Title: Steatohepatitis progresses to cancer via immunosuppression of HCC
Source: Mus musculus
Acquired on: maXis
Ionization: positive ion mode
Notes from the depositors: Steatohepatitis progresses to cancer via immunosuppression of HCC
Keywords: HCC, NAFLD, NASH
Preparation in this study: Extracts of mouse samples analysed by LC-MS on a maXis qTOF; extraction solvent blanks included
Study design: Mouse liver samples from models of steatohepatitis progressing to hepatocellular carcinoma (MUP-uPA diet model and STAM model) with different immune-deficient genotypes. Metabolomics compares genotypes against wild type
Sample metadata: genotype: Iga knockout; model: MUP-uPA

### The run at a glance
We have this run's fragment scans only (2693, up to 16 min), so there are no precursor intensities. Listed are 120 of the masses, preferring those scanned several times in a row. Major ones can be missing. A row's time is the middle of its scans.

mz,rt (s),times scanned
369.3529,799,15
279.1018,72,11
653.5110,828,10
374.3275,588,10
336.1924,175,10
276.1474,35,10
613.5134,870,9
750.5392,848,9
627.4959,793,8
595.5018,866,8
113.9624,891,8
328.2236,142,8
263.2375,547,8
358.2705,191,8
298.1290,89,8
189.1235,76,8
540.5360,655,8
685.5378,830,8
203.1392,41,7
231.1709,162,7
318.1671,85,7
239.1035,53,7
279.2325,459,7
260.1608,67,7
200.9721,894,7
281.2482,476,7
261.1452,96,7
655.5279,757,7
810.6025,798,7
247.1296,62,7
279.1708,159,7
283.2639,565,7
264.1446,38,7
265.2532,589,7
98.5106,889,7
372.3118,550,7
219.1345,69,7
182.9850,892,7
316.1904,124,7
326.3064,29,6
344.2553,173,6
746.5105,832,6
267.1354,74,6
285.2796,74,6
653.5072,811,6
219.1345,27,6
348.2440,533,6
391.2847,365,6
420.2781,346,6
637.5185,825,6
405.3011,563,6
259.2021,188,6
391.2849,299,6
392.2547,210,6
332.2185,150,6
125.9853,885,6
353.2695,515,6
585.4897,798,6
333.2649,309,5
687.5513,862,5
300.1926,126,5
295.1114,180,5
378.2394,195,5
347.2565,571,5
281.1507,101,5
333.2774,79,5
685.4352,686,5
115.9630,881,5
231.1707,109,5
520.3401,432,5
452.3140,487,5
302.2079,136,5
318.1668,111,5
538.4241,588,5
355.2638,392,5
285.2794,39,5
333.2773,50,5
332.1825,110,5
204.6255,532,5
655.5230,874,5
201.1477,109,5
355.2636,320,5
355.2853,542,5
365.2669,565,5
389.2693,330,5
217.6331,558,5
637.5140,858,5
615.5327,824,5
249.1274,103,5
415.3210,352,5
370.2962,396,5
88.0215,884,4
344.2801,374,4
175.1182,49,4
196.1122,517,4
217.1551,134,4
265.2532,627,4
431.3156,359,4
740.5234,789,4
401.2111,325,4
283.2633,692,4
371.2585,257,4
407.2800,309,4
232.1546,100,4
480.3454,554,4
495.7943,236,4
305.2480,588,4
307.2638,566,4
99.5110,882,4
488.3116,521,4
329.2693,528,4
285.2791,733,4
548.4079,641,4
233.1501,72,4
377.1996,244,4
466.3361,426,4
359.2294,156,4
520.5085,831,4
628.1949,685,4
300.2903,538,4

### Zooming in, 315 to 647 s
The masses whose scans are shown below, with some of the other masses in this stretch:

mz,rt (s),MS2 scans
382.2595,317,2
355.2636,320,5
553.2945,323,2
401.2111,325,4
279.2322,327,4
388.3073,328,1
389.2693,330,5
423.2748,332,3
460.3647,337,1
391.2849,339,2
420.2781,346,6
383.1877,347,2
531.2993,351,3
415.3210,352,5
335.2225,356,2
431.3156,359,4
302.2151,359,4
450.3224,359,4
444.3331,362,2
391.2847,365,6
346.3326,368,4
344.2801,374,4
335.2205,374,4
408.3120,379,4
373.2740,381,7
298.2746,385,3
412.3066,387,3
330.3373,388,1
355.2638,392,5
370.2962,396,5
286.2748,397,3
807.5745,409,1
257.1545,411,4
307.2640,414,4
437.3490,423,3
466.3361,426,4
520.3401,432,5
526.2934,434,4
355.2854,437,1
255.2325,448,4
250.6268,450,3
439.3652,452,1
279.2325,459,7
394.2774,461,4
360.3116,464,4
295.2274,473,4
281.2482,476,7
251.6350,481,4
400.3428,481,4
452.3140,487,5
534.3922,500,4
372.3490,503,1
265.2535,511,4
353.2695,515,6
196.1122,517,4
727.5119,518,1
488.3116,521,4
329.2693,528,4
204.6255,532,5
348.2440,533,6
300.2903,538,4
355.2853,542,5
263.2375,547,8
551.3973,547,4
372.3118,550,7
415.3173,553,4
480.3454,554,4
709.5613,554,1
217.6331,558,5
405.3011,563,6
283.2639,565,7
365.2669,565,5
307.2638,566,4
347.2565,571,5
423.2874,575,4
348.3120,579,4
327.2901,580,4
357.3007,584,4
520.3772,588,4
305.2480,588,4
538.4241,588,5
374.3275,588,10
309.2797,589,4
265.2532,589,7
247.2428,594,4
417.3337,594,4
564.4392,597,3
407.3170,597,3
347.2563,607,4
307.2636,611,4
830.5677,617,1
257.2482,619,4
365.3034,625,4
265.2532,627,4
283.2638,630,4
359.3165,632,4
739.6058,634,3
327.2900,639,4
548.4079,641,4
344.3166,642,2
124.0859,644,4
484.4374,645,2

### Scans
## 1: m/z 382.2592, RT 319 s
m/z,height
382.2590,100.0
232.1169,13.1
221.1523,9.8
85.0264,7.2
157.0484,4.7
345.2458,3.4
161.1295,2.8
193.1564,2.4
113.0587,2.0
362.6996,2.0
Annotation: Ion formula probably C21H36NO5+.

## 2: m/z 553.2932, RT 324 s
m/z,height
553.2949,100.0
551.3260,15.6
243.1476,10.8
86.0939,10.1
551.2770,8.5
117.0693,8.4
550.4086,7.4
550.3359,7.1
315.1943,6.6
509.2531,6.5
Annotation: By mass alone: 117.0693 C9H9+. Formula: undetermined. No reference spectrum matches.

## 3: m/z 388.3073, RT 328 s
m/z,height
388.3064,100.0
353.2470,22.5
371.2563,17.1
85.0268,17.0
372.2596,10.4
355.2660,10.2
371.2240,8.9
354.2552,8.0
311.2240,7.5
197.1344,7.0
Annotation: Lipid: CAR 14:0;O (C21H41NO5, [M+H]+).

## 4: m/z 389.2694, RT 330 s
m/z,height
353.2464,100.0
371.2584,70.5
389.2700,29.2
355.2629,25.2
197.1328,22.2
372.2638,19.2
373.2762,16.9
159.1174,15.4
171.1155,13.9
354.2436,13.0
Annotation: The ion is C24H37O4+. Confidence 1.00. Class: Steroids and steroid derivatives.
Peak assignments: 159.1174 C12H15+; 171.1155 C13H15+; 197.1328 C15H17+ (loss of C9H20O4); 353.2464 C24H33O2+ (loss of 2 H2O); 371.2584 C24H35O3+ (loss of H2O); 389.2700 C24H37O4+ precursor

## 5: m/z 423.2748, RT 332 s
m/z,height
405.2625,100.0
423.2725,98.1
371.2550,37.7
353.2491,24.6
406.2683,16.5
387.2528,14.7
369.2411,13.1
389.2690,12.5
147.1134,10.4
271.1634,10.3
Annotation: The ion is C24H39O6+. Confidence 0.96.
Peak assignments: 369.2411 C24H33O3+ (loss of 3 H2O); 387.2528 C24H35O4+ (loss of 2 H2O); 405.2625 C24H37O5+ (loss of H2O); 423.2725 C24H39O6+ precursor

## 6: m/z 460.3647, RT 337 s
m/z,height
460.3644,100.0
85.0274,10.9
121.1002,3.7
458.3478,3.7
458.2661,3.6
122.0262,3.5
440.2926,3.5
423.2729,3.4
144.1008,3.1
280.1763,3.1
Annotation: Level 3: CAR 18:0;O2 | C25H49NO6 | [M+H]+. The places of the oxygens and of any double bond are not determined.
Peak assignments: 85.0274 C4H5O2+; 121.1002 C9H13+; 144.1008 C7H14NO2+; 280.1763 C12H26NO6+ (loss of C13H24); 460.3644 C25H50NO6+ precursor

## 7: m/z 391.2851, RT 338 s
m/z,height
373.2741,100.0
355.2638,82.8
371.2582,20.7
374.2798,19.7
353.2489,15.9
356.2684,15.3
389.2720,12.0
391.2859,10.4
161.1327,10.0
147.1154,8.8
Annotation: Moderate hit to cholic acid, CC(CCC(=O)O)C1CCC2C3C(O)CC4CC(O)CCC4(C)C3CC(O)C12C; C24H40O5 as [M+H-H2O]+. The formula is firmer than the structure. Compound class: Steroids and steroid derivatives.
Peak assignments: 161.1327 C12H17+; 355.2638 C24H35O2+ (loss of 2 H2O); 373.2741 C24H37O3+ (loss of H2O); 391.2859 C24H39O4+ precursor

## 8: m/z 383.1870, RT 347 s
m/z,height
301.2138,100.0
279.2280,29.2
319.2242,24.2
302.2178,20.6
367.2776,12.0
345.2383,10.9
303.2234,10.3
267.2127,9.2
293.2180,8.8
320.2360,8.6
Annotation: Ion formula probably C18H32NaO5S+. Confidence 0.53.
Peak assignments: 279.2280 C16H32NaO2+ (loss of C2O3S); 301.2138 C18H30NaO2+ (loss of H2O3S); 319.2242 C18H32NaO3+ (loss of O2S)
Possible structures for C18H32O5S [M+Na]+ (probability): 12-sulfooctadeca-9,12-dienoic acid, CCCCCC=C(CC=CCCCCCCCC(=O)O)S(=O)(=O)O, p=0.32; not listed, p=0.68

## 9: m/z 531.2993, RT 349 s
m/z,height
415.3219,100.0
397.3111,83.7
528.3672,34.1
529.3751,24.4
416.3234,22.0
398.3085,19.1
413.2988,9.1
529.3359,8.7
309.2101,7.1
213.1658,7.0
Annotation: The ion is C27H47O8S+. Confidence 0.98. Class: Steroids and steroid derivatives.
Peak assignments: 213.1658 C13H25S+; 309.2101 C15H33O4S+; 397.3111 C24H45O2S+ (loss of C3H2O6); 415.3219 C24H47O3S+ (loss of C3O5)
Possible structures (probability): 5beta-scymnol sulfate, CC(CCC(O)C(CO)COS(=O)(=O)O)C1CCC2C3C(O)CC4CC(O)CCC4(C)C3CC(O)C12C as [M+H-H2O]+, p=0.19; CC(CCCC(C)C1CCC2C3C(O)CC4CC(OS(=O)(=O)O)CCC4(C)C3CC(O)C12C)C(=O)O as [M+H]+ (in silico), p=0.03; not listed, p=0.78

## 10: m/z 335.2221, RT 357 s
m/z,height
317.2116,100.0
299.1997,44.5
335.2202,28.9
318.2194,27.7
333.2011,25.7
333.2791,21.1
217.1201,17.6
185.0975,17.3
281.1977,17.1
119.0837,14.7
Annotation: The ion is C20H31O4+. Confidence 0.99.
Peak assignments: 299.1997 C20H27O2+ (loss of 2 H2O); 317.2116 C20H29O3+ (loss of H2O); 318.2194 C20H30O3+•; 335.2202 C20H31O4+ precursor

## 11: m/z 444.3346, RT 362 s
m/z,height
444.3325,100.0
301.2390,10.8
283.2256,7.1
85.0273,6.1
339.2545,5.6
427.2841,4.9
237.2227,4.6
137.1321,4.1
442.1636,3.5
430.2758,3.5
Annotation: [M+H]+ of CAR 17:1;O2, C24H45NO6 (rule-based lipid annotation).
Peak assignments: 85.0273 C4H5O2+; 137.1321 C10H17+; 283.2256 C17H31O3+ (loss of C7H15NO3); 339.2545 C23H33NO+•; 444.3325 C24H46NO6+ precursor

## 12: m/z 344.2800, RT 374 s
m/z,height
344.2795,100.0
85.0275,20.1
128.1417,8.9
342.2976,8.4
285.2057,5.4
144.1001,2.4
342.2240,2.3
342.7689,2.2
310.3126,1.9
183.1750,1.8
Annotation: The ion is C19H38NO4+. Confidence 0.99. Class: Fatty Acyls.
Peak assignments: 85.0275 C4H5O2+; 285.2057 C16H29O4+ (loss of C3H9N); 344.2795 C19H38NO4+ precursor

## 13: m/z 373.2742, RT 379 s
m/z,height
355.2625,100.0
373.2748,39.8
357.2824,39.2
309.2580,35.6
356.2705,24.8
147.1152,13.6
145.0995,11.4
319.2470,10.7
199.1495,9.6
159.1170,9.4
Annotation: The ion is C24H37O3+. Confidence 1.00. Class: Steroids and steroid derivatives.
Peak assignments: 159.1170 C12H15+; 309.2580 C23H33+ (loss of CH2O2 + H2O); 355.2625 C24H35O2+ (loss of H2O); 356.2705 C24H36O2+•; 373.2748 C24H37O3+ precursor

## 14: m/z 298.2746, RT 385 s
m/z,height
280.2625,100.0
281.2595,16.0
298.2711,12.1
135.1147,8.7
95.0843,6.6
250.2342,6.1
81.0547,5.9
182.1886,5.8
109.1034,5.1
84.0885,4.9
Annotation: The ion is C18H36NO2+. Confidence 0.99.
Peak assignments: 95.0843 C7H11+; 280.2625 C18H34NO+ (loss of H2O); 298.2711 C18H36NO2+ precursor

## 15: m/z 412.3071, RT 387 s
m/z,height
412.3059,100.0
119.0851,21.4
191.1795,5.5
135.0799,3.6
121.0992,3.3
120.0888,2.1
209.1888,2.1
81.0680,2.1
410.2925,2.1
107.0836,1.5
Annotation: The ion is C23H42NO5+. Confidence 0.90.
Peak assignments: 119.0851 C9H11+; 135.0799 C9H11O+; 191.1795 C14H23+; 209.1888 C14H25O+; 412.3059 C23H42NO5+ precursor

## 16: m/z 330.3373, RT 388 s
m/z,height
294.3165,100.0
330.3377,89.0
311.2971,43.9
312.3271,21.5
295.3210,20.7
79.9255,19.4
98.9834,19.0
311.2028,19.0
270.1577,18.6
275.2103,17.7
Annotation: The ion is C20H44NO2+. Much of the strong signal is not assigned to this ion.

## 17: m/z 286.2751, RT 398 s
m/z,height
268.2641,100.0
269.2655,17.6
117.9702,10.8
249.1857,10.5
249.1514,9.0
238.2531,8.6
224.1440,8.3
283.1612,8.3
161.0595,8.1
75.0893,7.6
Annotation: The ion is C17H36NO2+. Confidence 0.98.
Peak assignments: 238.2531 C16H32N+ (loss of CH4O2); 268.2641 C17H34NO+ (loss of H2O)

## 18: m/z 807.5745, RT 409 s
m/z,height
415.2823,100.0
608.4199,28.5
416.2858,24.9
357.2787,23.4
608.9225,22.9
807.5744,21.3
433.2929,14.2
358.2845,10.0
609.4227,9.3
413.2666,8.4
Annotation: The ion is C48H80NaO8+. A better scan would help confirm this. Confidence 0.95.
Peak assignments: 357.2787 C24H37O2+; 807.5744 C48H80NaO8+ precursor

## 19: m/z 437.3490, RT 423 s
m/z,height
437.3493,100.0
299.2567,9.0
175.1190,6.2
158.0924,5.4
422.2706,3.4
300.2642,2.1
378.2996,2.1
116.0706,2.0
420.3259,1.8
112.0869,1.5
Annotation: Ion C24H45N4O3+, likely [M+H]+ of C24H44N4O3; structure open. Confidence 0.98. Class: Carboxylic acids and derivatives.
Peak assignments: 112.0869 C5H10N3+; 116.0706 C5H10NO2+; 158.0924 C6H12N3O2+; 175.1190 C6H15N4O2+; 299.2567 C18H35O3+ (loss of C6H10N4); 300.2642 C16H34N3O2+ (loss of C8H11NO); 378.2996 C23H40NO3+ (loss of CH5N3); 437.3493 C24H45N4O3+ precursor

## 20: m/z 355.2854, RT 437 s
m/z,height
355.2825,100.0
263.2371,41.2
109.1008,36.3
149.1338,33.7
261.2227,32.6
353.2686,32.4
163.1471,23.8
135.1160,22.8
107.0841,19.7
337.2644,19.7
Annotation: Ion formula probably C21H39O4+.

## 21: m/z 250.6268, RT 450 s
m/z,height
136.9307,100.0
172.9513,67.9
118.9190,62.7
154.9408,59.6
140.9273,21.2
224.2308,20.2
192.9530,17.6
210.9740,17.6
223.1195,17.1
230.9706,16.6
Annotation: Likely inorganic or metal-containing ion. Confidence 0.65.

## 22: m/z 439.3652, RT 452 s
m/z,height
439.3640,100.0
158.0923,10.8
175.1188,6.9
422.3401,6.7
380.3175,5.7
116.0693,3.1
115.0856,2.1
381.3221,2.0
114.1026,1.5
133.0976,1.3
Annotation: Ion C24H47N4O3+, likely [M+H]+ of C24H46N4O3; structure open. Confidence 0.93. Class: Carboxylic acids and derivatives.
Peak assignments: 114.1026 C5H12N3+; 115.0856 C5H11N2O+; 133.0976 C5H13N2O2+; 158.0923 C6H12N3O2+; 175.1188 C6H15N4O2+; 439.3640 C24H47N4O3+ precursor

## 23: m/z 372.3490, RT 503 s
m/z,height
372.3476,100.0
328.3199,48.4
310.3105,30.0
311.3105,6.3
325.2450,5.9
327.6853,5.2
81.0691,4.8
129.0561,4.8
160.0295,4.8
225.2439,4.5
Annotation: Ion formula probably C22H46NO3+. Confidence 0.53.
Peak assignments: 81.0691 C6H9+; 310.3105 C20H40NO+ (loss of C2H6O2); 328.3199 C20H42NO2+ (loss of C2H4O); 372.3476 C22H46NO3+ precursor

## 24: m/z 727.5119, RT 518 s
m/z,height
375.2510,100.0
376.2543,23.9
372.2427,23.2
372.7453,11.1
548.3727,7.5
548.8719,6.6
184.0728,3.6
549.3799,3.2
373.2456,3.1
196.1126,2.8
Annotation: The ion is C42H72NaO8+. Confidence 0.96.

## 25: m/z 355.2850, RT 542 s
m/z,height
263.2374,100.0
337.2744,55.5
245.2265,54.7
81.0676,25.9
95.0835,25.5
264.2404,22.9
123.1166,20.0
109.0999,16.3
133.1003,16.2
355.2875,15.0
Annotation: The ion is C21H39O4+. Confidence 1.00.
Peak assignments: 123.1166 C9H15+; 133.1003 C10H13+; 245.2265 C18H29+; 263.2374 C18H31O+ (loss of C3H8O3); 337.2744 C21H37O3+ (loss of H2O); 355.2875 C21H39O4+ precursor

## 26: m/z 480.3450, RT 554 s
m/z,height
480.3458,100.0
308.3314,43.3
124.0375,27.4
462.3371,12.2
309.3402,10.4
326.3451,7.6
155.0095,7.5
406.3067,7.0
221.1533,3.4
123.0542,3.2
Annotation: The ion is C24H51NO6P+. Confidence 0.95.
Peak assignments: 155.0095 C3H8O5P+; 221.1533 C14H21O2+; 308.3314 C21H42N+ (loss of C3H9O6P); 406.3067 C21H45NO4P+ (loss of C3H6O2); 480.3458 C24H51NO6P+ precursor

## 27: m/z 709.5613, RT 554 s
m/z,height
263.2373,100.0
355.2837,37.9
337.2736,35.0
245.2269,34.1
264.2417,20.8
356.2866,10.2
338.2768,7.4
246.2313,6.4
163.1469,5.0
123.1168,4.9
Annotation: The ion is C42H77O8+. Confidence 1.00.
Peak assignments: 123.1168 C9H15+; 163.1469 C12H19+; 245.2269 C18H29+; 263.2373 C18H31O+; 337.2736 C21H37O3+; 355.2837 C21H39O4+

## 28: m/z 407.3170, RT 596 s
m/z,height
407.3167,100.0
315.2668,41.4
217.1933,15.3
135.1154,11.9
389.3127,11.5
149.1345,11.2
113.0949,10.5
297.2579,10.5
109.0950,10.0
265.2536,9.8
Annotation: Tentatively the lipid MG 22:4 (C25H42O4, [M+H]+).

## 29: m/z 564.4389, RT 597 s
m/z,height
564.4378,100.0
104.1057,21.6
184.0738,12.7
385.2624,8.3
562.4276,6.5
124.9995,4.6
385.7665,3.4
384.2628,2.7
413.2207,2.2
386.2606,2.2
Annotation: The ion is C30H63NO6P+.

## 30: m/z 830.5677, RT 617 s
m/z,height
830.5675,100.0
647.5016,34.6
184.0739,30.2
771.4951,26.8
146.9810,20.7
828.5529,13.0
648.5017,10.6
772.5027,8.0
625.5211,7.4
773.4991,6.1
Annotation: Lipid PC 38:5 (C46H82NO8P, [M+Na]+); chains and positions are not fixed. Confidence 0.92.
Peak assignments: 146.9810 C2H5NaO4P+; 771.4951 C43H73NaO8P+ (loss of C3H9N); 772.5027 C43H74NaO8P+•; 830.5675 C46H82NNaO8P+ precursor

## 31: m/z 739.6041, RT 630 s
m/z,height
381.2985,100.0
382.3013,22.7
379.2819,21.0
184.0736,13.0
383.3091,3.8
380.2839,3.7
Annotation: The ion is C42H84NaO8+. Confidence 0.95. Class: Glycerolipids.

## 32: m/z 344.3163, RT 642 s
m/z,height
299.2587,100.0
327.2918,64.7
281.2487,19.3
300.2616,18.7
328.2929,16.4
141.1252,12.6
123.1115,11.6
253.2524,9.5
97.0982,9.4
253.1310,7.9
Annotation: The ion is C20H42NO3+. A better scan would help confirm this.

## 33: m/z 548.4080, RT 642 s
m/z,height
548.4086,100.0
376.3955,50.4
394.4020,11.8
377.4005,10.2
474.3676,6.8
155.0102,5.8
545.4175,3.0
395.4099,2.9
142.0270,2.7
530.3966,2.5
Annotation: Ion formula probably C29H59NO6P+.

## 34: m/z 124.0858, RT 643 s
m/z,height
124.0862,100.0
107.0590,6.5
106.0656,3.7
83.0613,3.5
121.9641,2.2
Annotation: Likely inorganic or metal-containing ion. A better scan would help confirm this. Confidence 0.56.

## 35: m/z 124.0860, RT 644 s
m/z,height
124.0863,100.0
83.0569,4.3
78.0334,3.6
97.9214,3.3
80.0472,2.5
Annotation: Likely inorganic or metal-containing ion. A better scan would help confirm this. Confidence 0.53.

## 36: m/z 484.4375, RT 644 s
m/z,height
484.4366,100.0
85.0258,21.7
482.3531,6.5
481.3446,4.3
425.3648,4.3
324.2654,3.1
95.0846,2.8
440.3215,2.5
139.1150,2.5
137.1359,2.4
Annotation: Ion formula probably C29H58NO4+.

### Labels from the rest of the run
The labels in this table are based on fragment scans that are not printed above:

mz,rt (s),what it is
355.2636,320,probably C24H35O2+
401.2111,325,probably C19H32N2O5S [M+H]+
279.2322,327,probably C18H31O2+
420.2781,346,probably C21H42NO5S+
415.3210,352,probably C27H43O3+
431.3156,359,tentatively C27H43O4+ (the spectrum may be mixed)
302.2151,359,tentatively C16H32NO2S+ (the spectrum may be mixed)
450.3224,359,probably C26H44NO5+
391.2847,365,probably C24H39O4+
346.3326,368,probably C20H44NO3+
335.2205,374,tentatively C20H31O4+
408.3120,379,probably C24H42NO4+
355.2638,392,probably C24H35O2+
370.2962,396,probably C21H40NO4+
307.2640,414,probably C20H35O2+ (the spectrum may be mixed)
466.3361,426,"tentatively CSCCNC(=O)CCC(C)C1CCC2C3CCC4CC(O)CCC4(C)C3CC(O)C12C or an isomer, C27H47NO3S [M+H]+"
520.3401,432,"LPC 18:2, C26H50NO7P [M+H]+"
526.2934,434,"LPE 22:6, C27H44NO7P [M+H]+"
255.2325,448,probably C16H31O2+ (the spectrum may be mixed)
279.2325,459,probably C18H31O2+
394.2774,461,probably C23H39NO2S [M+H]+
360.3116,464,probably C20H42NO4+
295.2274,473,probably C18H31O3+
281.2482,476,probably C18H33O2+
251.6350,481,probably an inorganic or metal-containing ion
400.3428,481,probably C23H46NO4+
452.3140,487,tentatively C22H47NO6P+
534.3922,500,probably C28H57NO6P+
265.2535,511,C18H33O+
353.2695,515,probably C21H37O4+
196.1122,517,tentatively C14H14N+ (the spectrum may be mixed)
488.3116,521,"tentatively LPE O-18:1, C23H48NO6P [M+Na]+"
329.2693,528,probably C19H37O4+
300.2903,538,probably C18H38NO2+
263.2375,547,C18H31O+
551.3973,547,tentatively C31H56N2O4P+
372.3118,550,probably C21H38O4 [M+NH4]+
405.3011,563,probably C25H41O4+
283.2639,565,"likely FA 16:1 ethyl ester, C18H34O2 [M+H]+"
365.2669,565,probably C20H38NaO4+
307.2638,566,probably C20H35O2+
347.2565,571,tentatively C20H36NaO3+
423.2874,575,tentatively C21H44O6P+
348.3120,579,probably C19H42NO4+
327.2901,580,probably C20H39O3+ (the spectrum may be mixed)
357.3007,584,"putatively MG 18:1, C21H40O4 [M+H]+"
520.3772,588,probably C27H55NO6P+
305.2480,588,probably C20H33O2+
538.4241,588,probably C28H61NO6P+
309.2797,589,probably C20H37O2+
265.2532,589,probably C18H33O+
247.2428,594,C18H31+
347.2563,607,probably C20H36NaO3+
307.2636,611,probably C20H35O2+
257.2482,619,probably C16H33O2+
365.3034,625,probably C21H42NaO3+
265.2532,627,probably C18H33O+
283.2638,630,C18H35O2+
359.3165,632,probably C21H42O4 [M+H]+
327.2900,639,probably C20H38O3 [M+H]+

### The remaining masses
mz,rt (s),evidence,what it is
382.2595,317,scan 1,tentatively C21H36NO5+
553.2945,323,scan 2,not assigned
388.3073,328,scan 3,"CAR 14:0;O, C21H41NO5 [M+H]+"
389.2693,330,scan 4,C24H37O4+
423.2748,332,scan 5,C24H39O6+
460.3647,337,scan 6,"CAR 18:0;O2, C25H49NO6 [M+H]+"
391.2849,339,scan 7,"tentatively cholic acid or an isomer, C24H40O5 [M+H-H2O]+"
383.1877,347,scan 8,tentatively C18H32NaO5S+
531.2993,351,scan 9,C27H47O8S+
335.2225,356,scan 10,C20H31O4+
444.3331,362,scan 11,"CAR 17:1;O2, C24H45NO6 [M+H]+"
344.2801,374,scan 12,C19H38NO4+
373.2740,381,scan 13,C24H37O3+
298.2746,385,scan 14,C18H36NO2+
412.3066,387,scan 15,C23H42NO5+
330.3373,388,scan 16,probably C20H44NO2+ (the spectrum may be mixed)
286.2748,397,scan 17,C17H36NO2+
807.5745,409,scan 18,probably C48H80NaO8+
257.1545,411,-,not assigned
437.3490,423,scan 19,probably C24H44N4O3 [M+H]+
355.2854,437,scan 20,tentatively C21H39O4+
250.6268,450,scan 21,probably an inorganic or metal-containing ion
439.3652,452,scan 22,probably C24H46N4O3 [M+H]+
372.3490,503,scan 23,tentatively C22H46NO3+
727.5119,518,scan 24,C42H72NaO8+
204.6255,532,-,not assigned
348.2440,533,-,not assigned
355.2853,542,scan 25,C21H39O4+
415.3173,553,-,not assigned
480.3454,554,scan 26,C24H51NO6P+
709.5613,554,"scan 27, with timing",probably [2M+H]+ of the molecule that gives 372.3118 (C21H38O4)
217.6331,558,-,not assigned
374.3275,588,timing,probably [M+NH4]+ of the molecule that gives 357.3007 (putatively MG 18:1)
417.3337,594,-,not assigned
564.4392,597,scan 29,probably C30H63NO6P+
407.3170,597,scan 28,"tentatively MG 22:4, C25H42O4 [M+H]+"
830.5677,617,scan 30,"PC 38:5, C46H82NO8P [M+Na]+"
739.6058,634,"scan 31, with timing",probably [2M+Na]+ of the molecule that gives 359.3165 (C21H42O4)
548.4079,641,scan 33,tentatively C29H59NO6P+
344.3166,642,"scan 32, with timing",probably [M+NH4]+ of the molecule that gives 327.2900 (C20H38O3)
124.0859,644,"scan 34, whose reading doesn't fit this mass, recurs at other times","not assigned (perhaps background, or a peak's tail)"
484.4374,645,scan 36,tentatively C29H58NO4+

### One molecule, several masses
- At 550 s, 2 masses probably come from one molecule, C21H38O4: 372.3118 [M+NH4]+ and 709.5613 [2M+H]+.
- At 584 s, 2 masses probably come from one molecule, putatively MG 18:1 (C21H40O4): 357.3007 [M+H]+ and 374.3275 [M+NH4]+.
- At 632 s, 2 masses probably come from one molecule, C21H42O4: 359.3165 [M+H]+ and 739.6058 [2M+Na]+.
- At 639 s, 2 masses probably come from one molecule, C20H38O3: 327.2900 [M+H]+ and 344.3166 [M+NH4]+.